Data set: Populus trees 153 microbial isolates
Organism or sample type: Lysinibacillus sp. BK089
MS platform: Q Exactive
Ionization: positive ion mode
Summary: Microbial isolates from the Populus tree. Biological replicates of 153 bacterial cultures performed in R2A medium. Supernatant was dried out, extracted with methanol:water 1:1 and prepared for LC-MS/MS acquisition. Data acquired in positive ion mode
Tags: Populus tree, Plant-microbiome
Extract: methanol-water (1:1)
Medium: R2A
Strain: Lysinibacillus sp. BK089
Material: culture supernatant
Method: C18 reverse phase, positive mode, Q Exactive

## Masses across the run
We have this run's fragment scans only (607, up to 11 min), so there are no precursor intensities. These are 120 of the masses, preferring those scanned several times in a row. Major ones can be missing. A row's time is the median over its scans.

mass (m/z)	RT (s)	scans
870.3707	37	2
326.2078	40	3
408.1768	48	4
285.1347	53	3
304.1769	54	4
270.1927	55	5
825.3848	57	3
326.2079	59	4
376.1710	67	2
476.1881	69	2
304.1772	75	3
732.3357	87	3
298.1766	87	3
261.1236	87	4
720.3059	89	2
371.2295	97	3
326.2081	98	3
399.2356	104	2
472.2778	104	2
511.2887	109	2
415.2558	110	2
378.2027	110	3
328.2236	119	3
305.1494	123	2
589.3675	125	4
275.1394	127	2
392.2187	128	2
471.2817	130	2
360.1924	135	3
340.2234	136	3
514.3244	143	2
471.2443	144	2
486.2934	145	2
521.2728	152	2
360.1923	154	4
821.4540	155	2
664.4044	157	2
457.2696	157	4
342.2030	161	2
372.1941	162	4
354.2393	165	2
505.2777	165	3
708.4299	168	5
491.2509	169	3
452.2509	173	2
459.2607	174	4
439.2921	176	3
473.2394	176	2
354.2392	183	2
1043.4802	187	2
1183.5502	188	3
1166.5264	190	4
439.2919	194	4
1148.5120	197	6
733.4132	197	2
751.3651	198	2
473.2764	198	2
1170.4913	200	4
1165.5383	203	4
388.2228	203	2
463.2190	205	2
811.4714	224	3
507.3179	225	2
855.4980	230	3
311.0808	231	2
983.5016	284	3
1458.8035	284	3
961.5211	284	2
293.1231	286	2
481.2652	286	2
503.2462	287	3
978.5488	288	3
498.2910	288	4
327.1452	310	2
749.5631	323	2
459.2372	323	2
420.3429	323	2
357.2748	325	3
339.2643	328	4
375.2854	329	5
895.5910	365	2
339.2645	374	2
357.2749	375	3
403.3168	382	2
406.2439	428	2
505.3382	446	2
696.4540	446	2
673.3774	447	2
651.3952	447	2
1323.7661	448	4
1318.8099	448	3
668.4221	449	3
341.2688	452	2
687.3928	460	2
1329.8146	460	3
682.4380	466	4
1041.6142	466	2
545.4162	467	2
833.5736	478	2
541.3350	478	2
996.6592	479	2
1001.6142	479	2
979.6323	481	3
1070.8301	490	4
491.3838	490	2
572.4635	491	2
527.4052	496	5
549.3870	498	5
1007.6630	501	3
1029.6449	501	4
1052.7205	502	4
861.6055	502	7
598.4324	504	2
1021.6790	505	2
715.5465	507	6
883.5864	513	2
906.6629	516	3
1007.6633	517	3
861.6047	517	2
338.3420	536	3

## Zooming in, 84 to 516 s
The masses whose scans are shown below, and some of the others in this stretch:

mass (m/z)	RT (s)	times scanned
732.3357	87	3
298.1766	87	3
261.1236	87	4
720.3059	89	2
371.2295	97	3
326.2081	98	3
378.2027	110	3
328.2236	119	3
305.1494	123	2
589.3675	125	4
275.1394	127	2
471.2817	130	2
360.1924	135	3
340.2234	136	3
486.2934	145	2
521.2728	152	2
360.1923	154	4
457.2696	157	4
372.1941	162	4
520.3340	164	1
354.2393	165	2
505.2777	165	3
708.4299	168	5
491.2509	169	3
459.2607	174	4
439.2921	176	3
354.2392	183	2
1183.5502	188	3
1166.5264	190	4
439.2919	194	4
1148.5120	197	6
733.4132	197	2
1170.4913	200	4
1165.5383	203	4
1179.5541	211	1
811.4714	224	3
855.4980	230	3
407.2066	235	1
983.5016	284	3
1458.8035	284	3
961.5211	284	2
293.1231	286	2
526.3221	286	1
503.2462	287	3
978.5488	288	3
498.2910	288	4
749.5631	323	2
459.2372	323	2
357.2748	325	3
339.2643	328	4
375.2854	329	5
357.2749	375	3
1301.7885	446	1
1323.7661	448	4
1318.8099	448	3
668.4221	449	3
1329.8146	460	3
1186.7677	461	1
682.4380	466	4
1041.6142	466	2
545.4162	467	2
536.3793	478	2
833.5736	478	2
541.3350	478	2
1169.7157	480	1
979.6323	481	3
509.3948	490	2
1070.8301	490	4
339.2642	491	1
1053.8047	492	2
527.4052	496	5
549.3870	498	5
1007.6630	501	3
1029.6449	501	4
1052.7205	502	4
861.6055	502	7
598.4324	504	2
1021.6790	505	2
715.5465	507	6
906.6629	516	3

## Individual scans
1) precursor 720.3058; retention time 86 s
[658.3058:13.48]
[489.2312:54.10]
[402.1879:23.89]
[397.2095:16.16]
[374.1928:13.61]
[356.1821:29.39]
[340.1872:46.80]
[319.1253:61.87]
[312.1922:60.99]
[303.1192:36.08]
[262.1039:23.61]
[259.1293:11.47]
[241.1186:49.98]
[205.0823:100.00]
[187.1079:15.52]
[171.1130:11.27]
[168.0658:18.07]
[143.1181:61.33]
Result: Low-mass fragments fit 171.1130 C8H15N2O2+, 168.0658 C8H10NO3+, 143.1181 C7H15N2O+.

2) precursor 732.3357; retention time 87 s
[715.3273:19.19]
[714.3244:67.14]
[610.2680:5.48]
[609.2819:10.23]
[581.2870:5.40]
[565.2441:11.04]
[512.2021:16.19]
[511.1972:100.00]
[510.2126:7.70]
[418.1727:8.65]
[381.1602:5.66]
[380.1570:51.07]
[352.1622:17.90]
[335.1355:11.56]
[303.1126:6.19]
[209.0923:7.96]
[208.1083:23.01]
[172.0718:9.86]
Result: Mass differences fit H2O to 714.3244. Low-mass fragments fit 172.0718 C6H10N3O3+.

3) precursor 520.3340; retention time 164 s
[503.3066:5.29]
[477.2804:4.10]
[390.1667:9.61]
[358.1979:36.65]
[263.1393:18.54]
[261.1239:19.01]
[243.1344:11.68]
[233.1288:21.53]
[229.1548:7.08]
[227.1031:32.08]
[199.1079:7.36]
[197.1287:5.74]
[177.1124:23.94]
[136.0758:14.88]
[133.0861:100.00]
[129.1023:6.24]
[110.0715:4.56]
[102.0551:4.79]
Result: [M+NH4]+ of C22H46O12; probably undecaethylene glycol, OCCOCCOCCOCCOCCOCCOCCOCCOCCOCCOCCO or a near isomer. Some main peaks are unassigned, so the spectrum may be mixed.

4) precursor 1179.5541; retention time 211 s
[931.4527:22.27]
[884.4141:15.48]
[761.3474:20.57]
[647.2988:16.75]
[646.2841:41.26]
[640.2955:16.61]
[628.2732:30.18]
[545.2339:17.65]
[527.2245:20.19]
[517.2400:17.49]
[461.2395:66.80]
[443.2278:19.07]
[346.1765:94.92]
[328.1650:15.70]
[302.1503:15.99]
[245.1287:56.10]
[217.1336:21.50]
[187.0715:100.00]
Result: No confident match or formula.

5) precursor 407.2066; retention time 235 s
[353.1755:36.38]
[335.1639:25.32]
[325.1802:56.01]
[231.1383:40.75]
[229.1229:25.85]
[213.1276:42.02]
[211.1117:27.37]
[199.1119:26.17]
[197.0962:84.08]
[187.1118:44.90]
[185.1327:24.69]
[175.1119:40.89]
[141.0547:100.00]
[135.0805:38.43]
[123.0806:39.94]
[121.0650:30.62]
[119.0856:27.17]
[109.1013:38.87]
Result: Mass differences fit 3 H2O to 353.1755. Formula candidates: C22H31O7+ 0.90. The first would be C22H30O7 as [M+H]+. Assuming C22H31O7+: fragments: 353.1755 C22H25O4+, 335.1639 C22H23O3+, 325.1802 C21H25O3+, 231.1383 C15H19O2+, 229.1229 C15H17O2+, 213.1276 C15H17O+, 211.1117 C15H15O+, 199.1119 C14H15O+, 197.0962 C14H13O+, 187.1118 C13H15O+, 185.1327 C14H17+, 175.1119 C12H15O+, 141.0547 C7H9O3+, 135.0805 C9H11O+, 123.0806 C8H11O+, 121.0650 C8H9O+, 119.0856 C9H11+, 109.1013 C8H13+.

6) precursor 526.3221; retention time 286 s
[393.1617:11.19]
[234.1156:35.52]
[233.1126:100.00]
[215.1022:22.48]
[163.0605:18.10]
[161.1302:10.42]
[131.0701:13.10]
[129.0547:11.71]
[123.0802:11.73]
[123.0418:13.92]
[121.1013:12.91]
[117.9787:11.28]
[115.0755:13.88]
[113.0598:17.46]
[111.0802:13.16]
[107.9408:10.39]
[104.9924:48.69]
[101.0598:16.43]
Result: Low-mass fragments fit 163.0605 C6H11O5+, 131.0701 C6H11O3+, 129.0547 C6H9O3+, 123.0802 C8H11O+, 121.1013 C9H13+, 115.0755 C6H11O2+, 113.0598 C6H9O2+, 111.0802 C7H11O+, 101.0598 C5H9O2+. Often a marker: 163.0605 (hexose oxonium); isomers are possible.

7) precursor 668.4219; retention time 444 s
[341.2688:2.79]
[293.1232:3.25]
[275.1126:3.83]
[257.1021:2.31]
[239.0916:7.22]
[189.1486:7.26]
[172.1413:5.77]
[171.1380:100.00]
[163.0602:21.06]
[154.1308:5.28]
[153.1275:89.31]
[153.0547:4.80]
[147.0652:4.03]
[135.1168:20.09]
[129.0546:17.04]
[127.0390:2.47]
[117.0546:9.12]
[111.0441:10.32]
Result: Tentatively Rha-Rha-C10-C10, CCCCCCCC(CC(=O)O)OC(=O)CC(CCCCCCC)OC1OC(C)C(O)C(O)C1OC1OC(C)C(O)C(O)C1O or a related isomer (C32H58O13, [M+NH4]+). Estimated probability 0.52.
Structure candidates for C32H58O13 [M+NH4]+, most likely first: Rha-Rha-C10-C10, CCCCCCCC(CC(=O)O)OC(=O)CC(CCCCCCC)OC1OC(C)C(O)C(O)C1OC1OC(C)C(O)C(O)C1O (0.35) | CCCCCCCC(CC(=O)O)OC(=O)CC(CCCCCCC)OC1OC(C)C(O)C(OC2OC(C)C(O)C(O)C2O)C1O (0.09) | other (0.56)
Annotated peaks: 111.0441 C6H7O2+ | 117.0546 C5H9O3+ | 129.0546 C6H9O3+ | 135.1168 C10H15+ | 147.0652 C6H11O4+ | 153.0547 C8H9O3+ | 153.1275 C10H17O+ | 163.0602 C6H11O5+ | 171.1380 C10H19O2+ | 189.1486 C10H21O3+ | 239.0916 C12H15O5+

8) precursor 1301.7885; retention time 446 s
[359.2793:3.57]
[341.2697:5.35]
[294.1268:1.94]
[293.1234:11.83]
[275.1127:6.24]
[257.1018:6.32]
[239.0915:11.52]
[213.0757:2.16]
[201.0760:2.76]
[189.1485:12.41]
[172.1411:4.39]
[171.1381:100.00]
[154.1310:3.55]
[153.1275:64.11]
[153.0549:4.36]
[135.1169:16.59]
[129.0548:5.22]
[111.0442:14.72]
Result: Appears at about the same time as scan 7, and together they fit one molecule, C32H58O13, as [M+NH4]+ there and [2M+H]+ here. Tentatively Rha-Rha-C10-C10, CCCCCCCC(CC(=O)O)OC(=O)CC(CCCCCCC)OC1OC(C)C(O)C(O)C1OC1OC(C)C(O)C(O)C1O or a related isomer (C32H58O13, [2M+H]+). Another ion of the same compound would help confirm this. Estimated probability 0.52.
Annotated peaks: 111.0442 C6H7O2+ | 129.0548 C6H9O3+ | 135.1169 C10H15+ | 153.0549 C8H9O3+ | 153.1275 C10H17O+ | 171.1381 C10H19O2+ | 189.1485 C10H21O3+ | 239.0915 C12H15O5+ | 257.1018 C12H17O6+ | 275.1127 C12H19O7+ | 293.1234 C12H21O8+ | 341.2697 C20H37O4+

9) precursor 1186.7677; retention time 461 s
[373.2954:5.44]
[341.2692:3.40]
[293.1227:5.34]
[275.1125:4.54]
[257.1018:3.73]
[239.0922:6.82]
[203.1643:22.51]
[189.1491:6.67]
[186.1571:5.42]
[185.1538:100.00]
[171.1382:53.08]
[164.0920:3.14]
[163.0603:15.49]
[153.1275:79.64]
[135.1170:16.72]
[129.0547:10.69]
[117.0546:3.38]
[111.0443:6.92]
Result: Low-mass fragments fit 171.1382 C10H19O2+, 163.0603 C6H11O5+, 153.1275 C10H17O+, 135.1170 C10H15+, 129.0547 C6H9O3+, 111.0443 C6H7O2+. Often a marker: 163.0603 (hexose oxonium); isomers are possible.

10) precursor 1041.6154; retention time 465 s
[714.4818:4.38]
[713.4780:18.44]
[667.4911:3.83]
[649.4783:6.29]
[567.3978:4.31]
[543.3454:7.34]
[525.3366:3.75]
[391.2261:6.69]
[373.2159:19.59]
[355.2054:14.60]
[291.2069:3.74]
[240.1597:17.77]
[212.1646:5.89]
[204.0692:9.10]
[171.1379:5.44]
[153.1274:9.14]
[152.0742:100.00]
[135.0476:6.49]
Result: Low-mass fragments fit 171.1379 C10H19O2+, 153.1274 C10H17O+.

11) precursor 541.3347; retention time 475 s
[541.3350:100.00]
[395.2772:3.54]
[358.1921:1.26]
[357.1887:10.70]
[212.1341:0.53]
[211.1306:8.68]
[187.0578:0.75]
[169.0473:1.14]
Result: Ion C27H50NaO9+, likely [M+Na]+ of C27H50O9; structure open. Estimated probability 0.99.
Structure candidates for C27H50O9 [M+Na]+, most likely first: CCCCCCCCC(CC(=O)O)OC(=O)CC(CCCCCCC)OC1OC(C)C(O)C(O)C1O (in silico) (0.14) | CCCCCCCC(CC(=O)OC)OC(=O)CC(CCCCCCC)OC1OC(C)C(O)C(O)C1O (in silico) (0.05) | other (0.81)
Annotated peaks: 169.0473 C6H10NaO4+ | 187.0578 C6H12NaO5+ | 211.1306 C10H20NaO3+ | 357.1887 C16H30NaO7+ | 395.2772 C21H40NaO5+ | 541.3350 C27H50NaO9+ (precursor)

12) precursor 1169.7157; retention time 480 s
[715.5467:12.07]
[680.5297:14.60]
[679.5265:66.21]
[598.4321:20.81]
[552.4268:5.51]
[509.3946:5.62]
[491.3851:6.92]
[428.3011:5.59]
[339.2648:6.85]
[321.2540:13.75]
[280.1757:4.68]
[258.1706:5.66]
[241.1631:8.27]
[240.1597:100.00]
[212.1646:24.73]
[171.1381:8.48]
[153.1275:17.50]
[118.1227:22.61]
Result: Low-mass fragments fit 171.1381 C10H19O2+, 153.1275 C10H17O+, 118.1227 C6H16NO+.

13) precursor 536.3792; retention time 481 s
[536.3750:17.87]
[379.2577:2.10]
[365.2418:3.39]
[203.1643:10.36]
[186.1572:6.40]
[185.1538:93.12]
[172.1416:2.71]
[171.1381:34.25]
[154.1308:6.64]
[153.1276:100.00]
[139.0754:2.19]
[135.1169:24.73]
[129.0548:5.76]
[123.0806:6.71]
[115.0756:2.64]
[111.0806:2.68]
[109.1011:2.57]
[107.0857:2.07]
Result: Appears at about the same time as scan 11, and together they fit one molecule, C27H50O9, as [M+Na]+ there and [M+NH4]+ here. So this ion is probably C27H54NO9+.
Annotated peaks: 123.0806 C8H11O+ | 129.0548 C6H9O3+ | 135.1169 C10H15+ | 153.1276 C10H17O+ | 171.1381 C10H19O2+ | 185.1538 C11H21O2+ | 203.1643 C11H23O3+ | 536.3750 C27H54NO9+ (precursor)

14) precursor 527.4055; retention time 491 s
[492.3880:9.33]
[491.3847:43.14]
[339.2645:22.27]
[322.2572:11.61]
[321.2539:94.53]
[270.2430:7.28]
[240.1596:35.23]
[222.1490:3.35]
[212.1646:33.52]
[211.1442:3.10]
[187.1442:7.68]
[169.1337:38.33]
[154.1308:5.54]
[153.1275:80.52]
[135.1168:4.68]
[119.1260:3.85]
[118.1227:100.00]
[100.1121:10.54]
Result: Ion C29H55N2O6+, likely [M+H]+ of C29H54N2O6; structure open. Estimated probability 0.98.
Annotated peaks: 100.1121 C6H14N+ | 118.1227 C6H16NO+ | 135.1168 C10H15+ | 153.1275 C10H17O+ | 169.1337 C9H17N2O+ | 187.1442 C9H19N2O2+ | 212.1646 C12H22NO2+ | 240.1596 C13H22NO3+ | 270.2430 C16H32NO2+ | 321.2539 C19H33N2O2+ | 339.2645 C19H35N2O3+ | 491.3847 C29H51N2O4+ loss of 2 H2O

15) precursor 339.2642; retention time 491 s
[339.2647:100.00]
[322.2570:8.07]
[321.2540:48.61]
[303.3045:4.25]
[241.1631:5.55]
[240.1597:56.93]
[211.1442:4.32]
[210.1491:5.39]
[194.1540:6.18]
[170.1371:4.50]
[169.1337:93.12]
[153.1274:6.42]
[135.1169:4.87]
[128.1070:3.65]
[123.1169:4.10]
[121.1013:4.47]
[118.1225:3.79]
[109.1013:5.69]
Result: The ion is C19H35N2O3+. Estimated probability 1.00.
Annotated peaks: 109.1013 C8H13+ | 118.1225 C6H16NO+ | 121.1013 C9H13+ | 123.1169 C9H15+ | 135.1169 C10H15+ | 153.1274 C10H17O+ | 169.1337 C9H17N2O+ | 194.1540 C12H20NO+ | 210.1491 C12H20NO2+ | 211.1442 C11H19N2O2+ | 240.1597 C13H22NO3+ loss of C6H13N | 321.2540 C19H33N2O2+ loss of H2O | 339.2647 C19H35N2O3+ (precursor)

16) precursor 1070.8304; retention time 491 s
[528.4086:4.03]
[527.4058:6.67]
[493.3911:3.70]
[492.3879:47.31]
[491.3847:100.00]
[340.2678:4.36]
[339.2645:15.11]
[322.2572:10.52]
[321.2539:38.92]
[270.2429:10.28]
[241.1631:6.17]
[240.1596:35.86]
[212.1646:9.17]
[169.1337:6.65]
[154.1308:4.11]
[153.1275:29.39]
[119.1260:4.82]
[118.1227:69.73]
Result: Ion C58H112N5O12+, likely [2M+NH4]+ of C29H54N2O6; structure open. Estimated probability 0.92. Class: Carboxylic acids and derivatives. Another ion of the same compound would help confirm this.
Annotated peaks: 118.1227 C6H16NO+ | 153.1275 C10H17O+ | 169.1337 C9H17N2O+ | 212.1646 C12H22NO2+ | 240.1596 C13H22NO3+ | 270.2429 C16H32NO2+ | 321.2539 C19H33N2O2+ | 339.2645 C19H35N2O3+ | 491.3847 C29H51N2O4+

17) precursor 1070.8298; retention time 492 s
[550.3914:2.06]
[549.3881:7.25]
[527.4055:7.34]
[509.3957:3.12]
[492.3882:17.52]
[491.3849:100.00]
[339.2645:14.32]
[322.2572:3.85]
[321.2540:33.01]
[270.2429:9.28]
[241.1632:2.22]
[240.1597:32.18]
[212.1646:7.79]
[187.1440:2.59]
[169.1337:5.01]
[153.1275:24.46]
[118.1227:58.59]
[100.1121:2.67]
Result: Ion C58H112N5O12+, likely [2M+NH4]+ of C29H54N2O6; structure open. Estimated probability 0.92. Class: Carboxylic acids and derivatives. Another ion of the same compound would help confirm this.
Annotated peaks: 118.1227 C6H16NO+ | 153.1275 C10H17O+ | 169.1337 C9H17N2O+ | 212.1646 C12H22NO2+ | 240.1597 C13H22NO3+ | 270.2429 C16H32NO2+ | 321.2540 C19H33N2O2+ | 339.2645 C19H35N2O3+ | 491.3849 C29H51N2O4+

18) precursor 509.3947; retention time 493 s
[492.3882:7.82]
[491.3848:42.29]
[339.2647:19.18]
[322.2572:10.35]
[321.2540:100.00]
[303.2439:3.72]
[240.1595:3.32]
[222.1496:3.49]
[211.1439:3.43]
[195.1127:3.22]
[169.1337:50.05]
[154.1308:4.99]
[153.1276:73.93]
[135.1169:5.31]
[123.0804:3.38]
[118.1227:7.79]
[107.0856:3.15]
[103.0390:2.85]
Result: Comes out with scan 16, and together they fit one molecule, C29H54N2O6, as [2M+NH4]+ there and [M+H-H2O]+ here. So this ion is probably C29H53N2O5+.
Annotated peaks: 118.1227 C6H16NO+ | 135.1169 C10H15+ | 153.1276 C10H17O+ | 169.1337 C9H17N2O+ | 321.2540 C19H33N2O2+ | 339.2647 C19H35N2O3+ | 491.3848 C29H51N2O4+ loss of H2O

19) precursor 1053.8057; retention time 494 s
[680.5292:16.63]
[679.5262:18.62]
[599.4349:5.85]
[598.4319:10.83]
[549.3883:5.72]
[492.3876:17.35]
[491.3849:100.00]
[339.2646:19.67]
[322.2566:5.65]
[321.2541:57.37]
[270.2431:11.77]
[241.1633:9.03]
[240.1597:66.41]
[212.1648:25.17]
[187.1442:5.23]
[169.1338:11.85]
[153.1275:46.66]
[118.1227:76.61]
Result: Appears at about the same time as scan 14, and the two masses fit one molecule, C29H54N2O6, as [M+H]+ there and [2M+H]+ here. So this ion is probably C58H109N4O12+.
Annotated peaks: 118.1227 C6H16NO+ | 153.1275 C10H17O+ | 169.1338 C9H17N2O+ | 187.1442 C9H19N2O2+ | 212.1648 C12H22NO2+ | 240.1597 C13H22NO3+ | 270.2431 C16H32NO2+ | 321.2541 C19H33N2O2+ | 339.2646 C19H35N2O3+ | 491.3849 C29H51N2O4+ | 598.4319 C33H60NO8+ | 679.5262 C39H71N2O7+ | 680.5292 C36H74NO10+

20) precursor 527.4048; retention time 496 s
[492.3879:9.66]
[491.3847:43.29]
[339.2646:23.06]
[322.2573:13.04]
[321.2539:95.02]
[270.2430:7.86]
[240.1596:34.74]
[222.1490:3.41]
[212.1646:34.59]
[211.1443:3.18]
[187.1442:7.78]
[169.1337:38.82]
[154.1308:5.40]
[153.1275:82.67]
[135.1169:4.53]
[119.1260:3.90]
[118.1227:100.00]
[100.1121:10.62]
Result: Ion C29H55N2O6+, likely [M+H]+ of C29H54N2O6; structure open. Estimated probability 0.98.
Annotated peaks: 100.1121 C6H14N+ | 118.1227 C6H16NO+ | 135.1169 C10H15+ | 153.1275 C10H17O+ | 169.1337 C9H17N2O+ | 187.1442 C9H19N2O2+ | 212.1646 C12H22NO2+ | 240.1596 C13H22NO3+ | 270.2430 C16H32NO2+ | 321.2539 C19H33N2O2+ | 339.2646 C19H35N2O3+ | 491.3847 C29H51N2O4+ loss of 2 H2O

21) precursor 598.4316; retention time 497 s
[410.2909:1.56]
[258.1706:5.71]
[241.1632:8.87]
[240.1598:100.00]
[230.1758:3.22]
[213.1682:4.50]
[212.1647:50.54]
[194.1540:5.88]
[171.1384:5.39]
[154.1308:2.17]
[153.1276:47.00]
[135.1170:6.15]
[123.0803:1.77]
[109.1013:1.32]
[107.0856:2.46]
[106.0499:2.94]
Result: Best ion formula, uncertain: C33H60NO8+. Estimated probability 0.82. Class: Carboxylic acids and derivatives.
Annotated peaks: 135.1170 C10H15+ | 153.1276 C10H17O+ | 171.1384 C10H19O2+ | 194.1540 C12H20NO+ | 212.1647 C12H22NO2+ | 240.1598 C13H22NO3+ | 258.1706 C13H24NO4+

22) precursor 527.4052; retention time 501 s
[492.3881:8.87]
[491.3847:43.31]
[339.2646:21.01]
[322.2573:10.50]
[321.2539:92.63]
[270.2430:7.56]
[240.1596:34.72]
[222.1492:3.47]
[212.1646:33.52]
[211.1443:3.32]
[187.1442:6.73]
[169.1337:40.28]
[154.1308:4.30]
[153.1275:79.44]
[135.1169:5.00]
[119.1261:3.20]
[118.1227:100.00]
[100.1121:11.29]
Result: Ion C29H55N2O6+, likely [M+H]+ of C29H54N2O6; structure open. Estimated probability 0.98.
Annotated peaks: 100.1121 C6H14N+ | 118.1227 C6H16NO+ | 135.1169 C10H15+ | 153.1275 C10H17O+ | 169.1337 C9H17N2O+ | 187.1442 C9H19N2O2+ | 212.1646 C12H22NO2+ | 240.1596 C13H22NO3+ | 270.2430 C16H32NO2+ | 321.2539 C19H33N2O2+ | 339.2646 C19H35N2O3+ | 491.3847 C29H51N2O4+ loss of 2 H2O

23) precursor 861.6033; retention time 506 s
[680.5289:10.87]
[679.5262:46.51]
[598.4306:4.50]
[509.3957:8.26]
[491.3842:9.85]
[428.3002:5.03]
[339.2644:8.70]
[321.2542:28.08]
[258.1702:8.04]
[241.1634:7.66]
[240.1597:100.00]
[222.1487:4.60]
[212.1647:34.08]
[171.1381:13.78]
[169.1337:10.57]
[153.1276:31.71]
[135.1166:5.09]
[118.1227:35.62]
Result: Tentatively CCCCCCCC(CC(=O)NC(CO)C(=O)NC(CO)CC(C)C)OC(=O)CC(CCCCCCC)OC(=O)CC(CCCCCCC)OC1OC(C)C(O)C(O)C1O or a related isomer (C45H84N2O13, [M+H]+). Estimated probability 0.51.
Structure candidates for C45H84N2O13 [M+H]+, most likely first: CCCCCCCC(CC(=O)NC(CO)C(=O)NC(CO)CC(C)C)OC(=O)CC(CCCCCCC)OC(=O)CC(CCCCCCC)OC1OC(C)C(O)C(O)C1O (0.11) | other (0.89)
Annotated peaks: 118.1227 C6H16NO+ | 135.1166 C10H15+ | 153.1276 C10H17O+ | 169.1337 C9H17N2O+ | 171.1381 C10H19O2+ | 212.1647 C12H22NO2+ | 222.1487 C13H20NO2+ | 240.1597 C13H22NO3+ | 258.1702 C13H24NO4+ | 321.2542 C19H33N2O2+ | 339.2644 C19H35N2O3+ | 428.3002 C23H42NO6+ | 491.3842 C29H51N2O4+ | 509.3957 C29H53N2O5+ | 598.4306 C33H60NO8+ | 679.5262 C39H71N2O7+

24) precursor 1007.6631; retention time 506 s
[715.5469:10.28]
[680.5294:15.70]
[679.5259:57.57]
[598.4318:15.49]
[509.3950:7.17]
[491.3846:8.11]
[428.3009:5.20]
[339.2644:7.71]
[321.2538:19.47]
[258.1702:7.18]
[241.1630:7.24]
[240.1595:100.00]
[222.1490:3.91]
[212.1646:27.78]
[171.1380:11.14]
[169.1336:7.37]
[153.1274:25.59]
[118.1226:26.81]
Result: Tentatively CCCCCCCC(CC(=O)NC(CO)C(=O)NC(CO)CC(C)C)OC(=O)CC(CCCCCCC)OC(=O)CC(CCCCCCC)OC1OC(C)C(O)C(OC2OC(C)C(O)C(O)C2O)C1O or a related isomer (C51H94N2O17, [M+H]+). Estimated probability 0.52. Class: Fatty Acyls.
Structure candidates for C51H94N2O17 [M+H]+, most likely first: CCCCCCCC(CC(=O)NC(CO)C(=O)NC(CO)CC(C)C)OC(=O)CC(CCCCCCC)OC(=O)CC(CCCCCCC)OC1OC(C)C(O)C(OC2OC(C)C(O)C(O)C2O)C1O (0.19) | other (0.81)
Annotated peaks: 118.1226 C6H16NO+ | 153.1274 C10H17O+ | 169.1336 C9H17N2O+ | 171.1380 C10H19O2+ | 212.1646 C12H22NO2+ | 240.1595 C13H22NO3+ | 258.1702 C13H24NO4+ | 321.2538 C19H33N2O2+ | 339.2644 C19H35N2O3+ | 428.3009 C23H42NO6+ | 491.3846 C29H51N2O4+ | 509.3950 C29H53N2O5+ | 598.4318 C33H60NO8+ | 679.5259 C39H71N2O7+ | 715.5469 C39H75N2O9+

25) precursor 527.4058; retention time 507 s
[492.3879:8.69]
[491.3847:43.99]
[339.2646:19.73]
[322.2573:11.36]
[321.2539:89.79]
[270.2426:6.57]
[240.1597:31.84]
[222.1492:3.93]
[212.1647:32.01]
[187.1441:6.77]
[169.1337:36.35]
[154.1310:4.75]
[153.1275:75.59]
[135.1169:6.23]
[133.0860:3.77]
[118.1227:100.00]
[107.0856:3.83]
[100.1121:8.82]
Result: Ion C29H55N2O6+, likely [M+H]+ of C29H54N2O6; structure open. Estimated probability 0.98.
Annotated peaks: 100.1121 C6H14N+ | 118.1227 C6H16NO+ | 135.1169 C10H15+ | 153.1275 C10H17O+ | 169.1337 C9H17N2O+ | 187.1441 C9H19N2O2+ | 212.1647 C12H22NO2+ | 240.1597 C13H22NO3+ | 270.2426 C16H32NO2+ | 321.2539 C19H33N2O2+ | 339.2646 C19H35N2O3+ | 491.3847 C29H51N2O4+ loss of 2 H2O

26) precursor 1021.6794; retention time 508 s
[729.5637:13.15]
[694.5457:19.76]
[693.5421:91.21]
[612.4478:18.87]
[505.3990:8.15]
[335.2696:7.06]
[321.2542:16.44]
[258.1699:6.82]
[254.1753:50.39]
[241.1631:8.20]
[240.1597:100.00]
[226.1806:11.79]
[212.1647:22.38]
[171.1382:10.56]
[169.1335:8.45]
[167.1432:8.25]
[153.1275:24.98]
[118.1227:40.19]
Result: Best ion formula, uncertain: C52H97N2O17+. Estimated probability 0.77.
Annotated peaks: 118.1227 C6H16NO+ | 153.1275 C10H17O+ | 167.1432 C11H19O+ | 169.1335 C9H17N2O+ | 171.1382 C10H19O2+ | 212.1647 C12H22NO2+ | 226.1806 C13H24NO2+ | 240.1597 C13H22NO3+ | 254.1753 C14H24NO3+ | 258.1699 C13H24NO4+ | 321.2542 C19H33N2O2+ | 335.2696 C20H35N2O2+ | 505.3990 C30H53N2O4+ | 612.4478 C34H62NO8+ | 693.5421 C40H73N2O7+ | 729.5637 C40H77N2O9+

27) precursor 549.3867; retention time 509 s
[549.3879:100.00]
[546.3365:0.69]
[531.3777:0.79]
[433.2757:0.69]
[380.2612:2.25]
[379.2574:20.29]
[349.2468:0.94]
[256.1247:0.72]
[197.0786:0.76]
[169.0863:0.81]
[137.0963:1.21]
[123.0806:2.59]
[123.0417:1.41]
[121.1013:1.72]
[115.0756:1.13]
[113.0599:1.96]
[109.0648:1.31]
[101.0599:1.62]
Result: This mass peaks at the same time as that of scan 14, and the two masses fit one molecule, C29H54N2O6, as [M+H]+ there and [M+Na]+ here. So this ion is probably C29H54N2NaO6+.
Annotated peaks: 101.0599 C5H9O2+ | 109.0648 C7H9O+ | 113.0599 C6H9O2+ | 115.0756 C6H11O2+ | 121.1013 C9H13+ | 123.0417 C5H8NaO2+ | 123.0806 C8H11O+ | 137.0963 C9H13O+ | 349.2468 C18H34N2NaO3+ | 379.2574 C19H36N2NaO4+ | 549.3879 C29H54N2NaO6+ (precursor)

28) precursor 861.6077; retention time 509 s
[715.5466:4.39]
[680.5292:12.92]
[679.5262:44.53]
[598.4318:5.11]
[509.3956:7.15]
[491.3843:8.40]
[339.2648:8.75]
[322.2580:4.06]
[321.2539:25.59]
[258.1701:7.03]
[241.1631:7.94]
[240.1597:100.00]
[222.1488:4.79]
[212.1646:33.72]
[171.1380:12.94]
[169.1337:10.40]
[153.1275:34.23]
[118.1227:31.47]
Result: Tentatively CCCCCCCC(CC(=O)NC(CO)C(=O)NC(CO)CC(C)C)OC(=O)CC(CCCCCCC)OC(=O)CC(CCCCCCC)OC1OC(C)C(O)C(O)C1O or a related isomer (C45H84N2O13, [M+H]+). Estimated probability 0.51.
Structure candidates for C45H84N2O13 [M+H]+, most likely first: CCCCCCCC(CC(=O)NC(CO)C(=O)NC(CO)CC(C)C)OC(=O)CC(CCCCCCC)OC(=O)CC(CCCCCCC)OC1OC(C)C(O)C(O)C1O (0.11) | other (0.89)
Annotated peaks: 118.1227 C6H16NO+ | 153.1275 C10H17O+ | 169.1337 C9H17N2O+ | 171.1380 C10H19O2+ | 212.1646 C12H22NO2+ | 222.1488 C13H20NO2+ | 240.1597 C13H22NO3+ | 258.1701 C13H24NO4+ | 321.2539 C19H33N2O2+ | 339.2648 C19H35N2O3+ | 491.3843 C29H51N2O4+ | 509.3956 C29H53N2O5+ | 598.4318 C33H60NO8+ | 679.5262 C39H71N2O7+ | 715.5466 C39H75N2O9+

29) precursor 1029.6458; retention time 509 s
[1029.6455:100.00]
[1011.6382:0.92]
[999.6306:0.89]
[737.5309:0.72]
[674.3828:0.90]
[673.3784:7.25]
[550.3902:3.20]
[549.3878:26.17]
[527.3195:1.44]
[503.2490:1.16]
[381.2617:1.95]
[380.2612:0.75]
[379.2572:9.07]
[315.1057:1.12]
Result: Comes out with scan 24, and together they fit one molecule, C51H94N2O17, as [M+H]+ there and [M+Na]+ here. The ion is then C51H94N2NaO17+.

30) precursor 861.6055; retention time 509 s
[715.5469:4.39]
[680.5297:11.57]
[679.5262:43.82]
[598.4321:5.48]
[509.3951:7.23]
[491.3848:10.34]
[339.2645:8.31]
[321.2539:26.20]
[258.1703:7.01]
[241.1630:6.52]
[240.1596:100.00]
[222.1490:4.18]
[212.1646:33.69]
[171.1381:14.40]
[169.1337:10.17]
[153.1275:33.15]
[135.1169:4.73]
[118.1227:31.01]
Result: Tentatively CCCCCCCC(CC(=O)NC(CO)C(=O)NC(CO)CC(C)C)OC(=O)CC(CCCCCCC)OC(=O)CC(CCCCCCC)OC1OC(C)C(O)C(O)C1O or a related isomer (C45H84N2O13, [M+H]+). Estimated probability 0.51.
Structure candidates for C45H84N2O13 [M+H]+, most likely first: CCCCCCCC(CC(=O)NC(CO)C(=O)NC(CO)CC(C)C)OC(=O)CC(CCCCCCC)OC(=O)CC(CCCCCCC)OC1OC(C)C(O)C(O)C1O (0.11) | other (0.89)
Annotated peaks: 118.1227 C6H16NO+ | 135.1169 C10H15+ | 153.1275 C10H17O+ | 169.1337 C9H17N2O+ | 171.1381 C10H19O2+ | 212.1646 C12H22NO2+ | 222.1490 C13H20NO2+ | 240.1596 C13H22NO3+ | 258.1703 C13H24NO4+ | 321.2539 C19H33N2O2+ | 339.2645 C19H35N2O3+ | 491.3848 C29H51N2O4+ | 509.3951 C29H53N2O5+ | 598.4321 C33H60NO8+ | 679.5262 C39H71N2O7+ | 715.5469 C39H75N2O9+

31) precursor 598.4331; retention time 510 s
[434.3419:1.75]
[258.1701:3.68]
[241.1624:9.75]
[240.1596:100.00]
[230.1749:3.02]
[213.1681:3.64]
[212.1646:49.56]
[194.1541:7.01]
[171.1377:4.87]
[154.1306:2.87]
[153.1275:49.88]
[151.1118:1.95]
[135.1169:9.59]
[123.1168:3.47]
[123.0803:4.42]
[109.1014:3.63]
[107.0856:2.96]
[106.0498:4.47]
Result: Best ion formula, uncertain: C33H60NO8+. Estimated probability 0.82.
Annotated peaks: 106.0498 C3H8NO3+ | 123.0803 C8H11O+ | 135.1169 C10H15+ | 153.1275 C10H17O+ | 171.1377 C10H19O2+ | 194.1541 C12H20NO+ | 212.1646 C12H22NO2+ | 240.1596 C13H22NO3+

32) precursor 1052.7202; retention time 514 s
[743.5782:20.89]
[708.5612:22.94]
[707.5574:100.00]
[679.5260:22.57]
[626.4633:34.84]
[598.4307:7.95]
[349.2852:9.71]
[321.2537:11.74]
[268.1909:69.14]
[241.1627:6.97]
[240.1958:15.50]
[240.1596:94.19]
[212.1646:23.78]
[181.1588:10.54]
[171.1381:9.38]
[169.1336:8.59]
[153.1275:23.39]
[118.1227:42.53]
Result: Best ion formula, uncertain: C53H102N3O17+. Another ion of the same compound would help confirm this. Estimated probability 0.75.
Annotated peaks: 118.1227 C6H16NO+ | 153.1275 C10H17O+ | 169.1336 C9H17N2O+ | 171.1381 C10H19O2+ | 181.1588 C12H21O+ | 212.1646 C12H22NO2+ | 240.1596 C13H22NO3+ | 240.1958 C14H26NO2+ | 268.1909 C15H26NO3+ | 321.2537 C19H33N2O2+ | 349.2852 C21H37N2O2+ | 598.4307 C33H60NO8+ | 626.4633 C35H64NO8+ | 679.5260 C39H71N2O7+ | 707.5574 C41H75N2O7+ | 743.5782 C41H79N2O9+

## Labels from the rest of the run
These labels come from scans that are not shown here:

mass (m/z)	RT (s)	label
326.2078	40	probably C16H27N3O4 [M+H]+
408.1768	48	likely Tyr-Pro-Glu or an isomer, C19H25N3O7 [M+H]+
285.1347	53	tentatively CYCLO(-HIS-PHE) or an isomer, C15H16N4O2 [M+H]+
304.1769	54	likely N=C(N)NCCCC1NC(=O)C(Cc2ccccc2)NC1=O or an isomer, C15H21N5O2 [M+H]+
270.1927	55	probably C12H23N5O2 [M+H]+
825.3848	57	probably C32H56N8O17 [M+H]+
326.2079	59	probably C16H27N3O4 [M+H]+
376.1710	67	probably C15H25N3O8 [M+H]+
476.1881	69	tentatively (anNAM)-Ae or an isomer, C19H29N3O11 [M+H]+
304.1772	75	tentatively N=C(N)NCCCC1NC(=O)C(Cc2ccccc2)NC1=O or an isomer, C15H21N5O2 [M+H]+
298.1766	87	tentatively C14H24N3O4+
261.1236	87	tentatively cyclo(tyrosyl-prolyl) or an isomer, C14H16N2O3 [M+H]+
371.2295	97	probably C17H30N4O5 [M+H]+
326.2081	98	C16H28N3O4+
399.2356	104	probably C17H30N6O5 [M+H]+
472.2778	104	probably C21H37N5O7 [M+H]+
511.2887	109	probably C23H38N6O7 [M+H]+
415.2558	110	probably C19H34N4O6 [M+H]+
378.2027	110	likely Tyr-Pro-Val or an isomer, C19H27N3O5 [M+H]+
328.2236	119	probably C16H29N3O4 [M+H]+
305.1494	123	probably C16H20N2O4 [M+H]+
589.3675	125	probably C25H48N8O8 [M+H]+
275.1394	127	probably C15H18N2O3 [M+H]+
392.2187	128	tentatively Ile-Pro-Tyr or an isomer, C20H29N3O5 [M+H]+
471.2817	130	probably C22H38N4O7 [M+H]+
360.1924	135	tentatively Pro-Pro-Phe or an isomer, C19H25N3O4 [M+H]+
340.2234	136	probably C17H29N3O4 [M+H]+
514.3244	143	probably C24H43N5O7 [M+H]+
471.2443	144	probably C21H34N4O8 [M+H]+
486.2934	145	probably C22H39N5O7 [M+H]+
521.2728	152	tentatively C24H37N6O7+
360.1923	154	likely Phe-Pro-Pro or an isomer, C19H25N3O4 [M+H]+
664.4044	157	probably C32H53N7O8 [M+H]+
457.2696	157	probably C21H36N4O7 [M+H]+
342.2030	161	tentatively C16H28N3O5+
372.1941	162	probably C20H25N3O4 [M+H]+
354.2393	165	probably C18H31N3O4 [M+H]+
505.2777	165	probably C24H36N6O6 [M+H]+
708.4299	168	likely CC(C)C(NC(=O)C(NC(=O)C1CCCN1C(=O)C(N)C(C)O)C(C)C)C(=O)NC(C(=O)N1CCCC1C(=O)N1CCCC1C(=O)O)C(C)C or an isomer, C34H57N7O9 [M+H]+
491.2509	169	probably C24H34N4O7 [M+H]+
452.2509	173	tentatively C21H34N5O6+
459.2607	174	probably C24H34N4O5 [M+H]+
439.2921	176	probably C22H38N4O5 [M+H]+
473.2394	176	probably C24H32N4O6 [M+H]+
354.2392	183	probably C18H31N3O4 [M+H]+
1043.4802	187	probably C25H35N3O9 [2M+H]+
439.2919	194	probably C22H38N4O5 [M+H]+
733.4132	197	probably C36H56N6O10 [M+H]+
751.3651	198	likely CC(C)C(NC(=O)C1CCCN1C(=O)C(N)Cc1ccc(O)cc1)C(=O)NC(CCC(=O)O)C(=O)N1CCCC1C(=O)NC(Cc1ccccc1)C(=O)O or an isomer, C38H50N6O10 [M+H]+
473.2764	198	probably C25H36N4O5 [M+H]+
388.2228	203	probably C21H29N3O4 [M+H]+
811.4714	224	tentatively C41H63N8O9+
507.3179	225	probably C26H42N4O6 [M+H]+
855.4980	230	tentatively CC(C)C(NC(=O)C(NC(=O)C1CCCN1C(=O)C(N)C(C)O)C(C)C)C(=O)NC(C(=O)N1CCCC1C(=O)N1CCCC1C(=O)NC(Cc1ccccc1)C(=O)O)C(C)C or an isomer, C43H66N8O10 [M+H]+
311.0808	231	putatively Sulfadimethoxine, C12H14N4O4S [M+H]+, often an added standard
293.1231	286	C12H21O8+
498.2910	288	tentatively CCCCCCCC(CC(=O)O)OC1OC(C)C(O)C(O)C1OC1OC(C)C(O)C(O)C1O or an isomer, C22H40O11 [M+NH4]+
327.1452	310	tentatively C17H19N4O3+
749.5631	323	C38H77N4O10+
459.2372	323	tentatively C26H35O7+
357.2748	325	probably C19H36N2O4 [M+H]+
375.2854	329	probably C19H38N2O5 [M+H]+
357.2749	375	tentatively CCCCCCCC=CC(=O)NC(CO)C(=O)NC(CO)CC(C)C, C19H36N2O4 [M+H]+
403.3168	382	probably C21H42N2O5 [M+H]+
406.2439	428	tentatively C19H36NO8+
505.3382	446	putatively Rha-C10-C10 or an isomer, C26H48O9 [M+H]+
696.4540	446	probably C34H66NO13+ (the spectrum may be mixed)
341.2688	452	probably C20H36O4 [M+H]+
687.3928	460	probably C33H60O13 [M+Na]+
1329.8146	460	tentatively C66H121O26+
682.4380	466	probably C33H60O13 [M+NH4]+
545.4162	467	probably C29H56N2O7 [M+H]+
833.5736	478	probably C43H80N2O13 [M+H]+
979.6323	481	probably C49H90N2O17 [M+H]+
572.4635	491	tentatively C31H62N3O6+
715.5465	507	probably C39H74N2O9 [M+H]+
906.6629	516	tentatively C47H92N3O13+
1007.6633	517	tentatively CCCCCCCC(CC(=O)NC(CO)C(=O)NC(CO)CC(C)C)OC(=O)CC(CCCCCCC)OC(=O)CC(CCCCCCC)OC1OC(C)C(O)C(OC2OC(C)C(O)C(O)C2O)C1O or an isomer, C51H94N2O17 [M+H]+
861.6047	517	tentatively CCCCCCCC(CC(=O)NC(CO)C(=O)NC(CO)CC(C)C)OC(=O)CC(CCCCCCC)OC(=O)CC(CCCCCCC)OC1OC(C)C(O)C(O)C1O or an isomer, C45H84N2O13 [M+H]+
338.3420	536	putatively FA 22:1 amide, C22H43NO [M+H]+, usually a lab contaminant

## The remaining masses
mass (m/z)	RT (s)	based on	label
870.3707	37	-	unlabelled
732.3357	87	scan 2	unlabelled
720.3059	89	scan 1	unlabelled
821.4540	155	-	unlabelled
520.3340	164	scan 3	likely undecaethylene glycol or an isomer, C22H46O12 [M+NH4]+ (the spectrum may be mixed), usually a lab contaminant
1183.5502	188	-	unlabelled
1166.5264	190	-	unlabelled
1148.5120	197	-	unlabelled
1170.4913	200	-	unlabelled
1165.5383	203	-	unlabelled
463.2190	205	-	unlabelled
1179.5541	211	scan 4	unlabelled
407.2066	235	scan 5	unlabelled
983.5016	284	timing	probably [2M+Na]+ of the molecule that gives 498.2910 (C22H40O11)
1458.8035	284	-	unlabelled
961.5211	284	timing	probably [2M+H]+ of the molecule that gives 498.2910 (C22H40O11)
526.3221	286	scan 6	unlabelled
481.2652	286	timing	probably [M+H]+ of the molecule that gives 498.2910 (C22H40O11)
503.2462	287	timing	probably [M+Na]+ of the molecule that gives 498.2910 (C22H40O11)
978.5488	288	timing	probably [2M+NH4]+ of the molecule that gives 498.2910 (C22H40O11)
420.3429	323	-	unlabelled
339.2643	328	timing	probably [M+H-2H2O]+ of the molecule that gives 375.2854 (C19H38N2O5)
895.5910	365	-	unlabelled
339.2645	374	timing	probably [M+H-H2O]+ of the molecule that gives 357.2749 (tentatively CCCCCCCC=CC(=O)NC(CO)C(=O)NC(CO)CC(C)C)
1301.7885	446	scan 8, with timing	probably [2M+H]+ of the molecule that gives 668.4221 (tentatively Rha-Rha-C10-C10 or an isomer)
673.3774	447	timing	probably [M+Na]+ of the molecule that gives 668.4221 (tentatively Rha-Rha-C10-C10 or an isomer)
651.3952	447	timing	probably [M+H]+ of the molecule that gives 668.4221 (tentatively Rha-Rha-C10-C10 or an isomer)
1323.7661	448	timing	probably [2M+Na]+ of the molecule that gives 668.4221 (tentatively Rha-Rha-C10-C10 or an isomer)
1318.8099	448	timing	probably [2M+NH4]+ of the molecule that gives 668.4221 (tentatively Rha-Rha-C10-C10 or an isomer)
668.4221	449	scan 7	tentatively Rha-Rha-C10-C10 or an isomer, C32H58O13 [M+NH4]+
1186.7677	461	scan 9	unlabelled
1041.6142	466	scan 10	unlabelled
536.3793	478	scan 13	probably C27H50O9 [M+NH4]+
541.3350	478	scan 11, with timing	probably [M+Na]+ of the molecule that gives 536.3793 (C27H50O9)
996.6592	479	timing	probably [M+NH4]+ of the molecule that gives 979.6323 (C49H90N2O17)
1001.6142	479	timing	probably [M+Na]+ of the molecule that gives 979.6323 (C49H90N2O17)
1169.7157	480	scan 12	unlabelled
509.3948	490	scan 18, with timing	probably [M+H-H2O]+ of the molecule that gives 1070.8301 (C29H54N2O6)
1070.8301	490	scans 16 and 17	probably C29H54N2O6 [2M+NH4]+
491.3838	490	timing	probably [M+H-2H2O]+ of the molecule that gives 1070.8301 (C29H54N2O6)
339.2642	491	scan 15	C19H35N2O3+
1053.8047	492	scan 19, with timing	probably [2M+H]+ of the molecule that gives 527.4052 (C29H54N2O6)
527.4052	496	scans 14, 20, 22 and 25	probably C29H54N2O6 [M+H]+
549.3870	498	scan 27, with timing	probably [M+Na]+ of the molecule that gives 527.4052 (C29H54N2O6)
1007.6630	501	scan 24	tentatively CCCCCCCC(CC(=O)NC(CO)C(=O)NC(CO)CC(C)C)OC(=O)CC(CCCCCCC)OC(=O)CC(CCCCCCC)OC1OC(C)C(O)C(OC2OC(C)C(O)C(O)C2O)C1O or an isomer, C51H94N2O17 [M+H]+
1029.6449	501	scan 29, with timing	probably [M+Na]+ of the molecule that gives 1007.6630 (C51H94N2O17)
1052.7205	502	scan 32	tentatively C53H102N3O17+
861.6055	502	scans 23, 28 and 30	tentatively CCCCCCCC(CC(=O)NC(CO)C(=O)NC(CO)CC(C)C)OC(=O)CC(CCCCCCC)OC(=O)CC(CCCCCCC)OC1OC(C)C(O)C(O)C1O or an isomer, C45H84N2O13 [M+H]+
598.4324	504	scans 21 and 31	tentatively C33H60NO8+
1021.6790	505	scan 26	tentatively C52H97N2O17+
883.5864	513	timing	probably [M+Na]+ of the molecule that gives 861.6047 (C45H84N2O13)

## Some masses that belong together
- At 288 s, 6 masses probably come from one molecule, tentatively CCCCCCCC(CC(=O)O)OC1OC(C)C(O)C(O)C1OC1OC(C)C(O)C(O)C1O or an isomer (C22H40O11): 498.2910 [M+NH4]+, 481.2652 [M+H]+, 503.2462 [M+Na]+, 961.5211 [2M+H]+, 983.5016 [2M+Na]+ and 978.5488 [2M+NH4]+.
- At 329 s, 2 masses probably come from one molecule, C19H38N2O5: 375.2854 [M+H]+ and 339.2643 [M+H-2H2O]+.
- At 375 s, 2 masses probably come from one molecule, tentatively CCCCCCCC=CC(=O)NC(CO)C(=O)NC(CO)CC(C)C (C19H36N2O4): 357.2749 [M+H]+ and 339.2645 [M+H-H2O]+.
- At 449 s, 6 masses probably come from one molecule, tentatively Rha-Rha-C10-C10 or an isomer (C32H58O13): 668.4221 [M+NH4]+, 651.3952 [M+H]+, 673.3774 [M+Na]+, 1301.7885 [2M+H]+, 1323.7661 [2M+Na]+ and 1318.8099 [2M+NH4]+.
- At 478 s, 2 masses probably come from one molecule, C27H50O9: 536.3793 [M+NH4]+ and 541.3350 [M+Na]+.
- At 481 s, 3 masses probably come from one molecule, C49H90N2O17: 979.6323 [M+H]+, 1001.6142 [M+Na]+ and 996.6592 [M+NH4]+.
- At 490 s, 3 masses probably come from one molecule, C29H54N2O6: 1070.8301 [2M+NH4]+, 509.3948 [M+H-H2O]+ and 491.3838 [M+H-2H2O]+.
- At 496 s, 3 masses probably come from one molecule, C29H54N2O6: 527.4052 [M+H]+, 549.3870 [M+Na]+ and 1053.8047 [2M+H]+.
- At 501 s, 2 masses probably come from one molecule, tentatively CCCCCCCC(CC(=O)NC(CO)C(=O)NC(CO)CC(C)C)OC(=O)CC(CCCCCCC)OC(=O)CC(CCCCCCC)OC1OC(C)C(O)C(OC2OC(C)C(O)C(O)C2O)C1O or an isomer (C51H94N2O17): 1007.6630 [M+H]+ and 1029.6449 [M+Na]+.
- At 517 s, 2 masses probably come from one molecule, tentatively CCCCCCCC(CC(=O)NC(CO)C(=O)NC(CO)CC(C)C)OC(=O)CC(CCCCCCC)OC(=O)CC(CCCCCCC)OC1OC(C)C(O)C(O)C1O or an isomer (C45H84N2O13): 861.6047 [M+H]+ and 883.5864 [M+Na]+.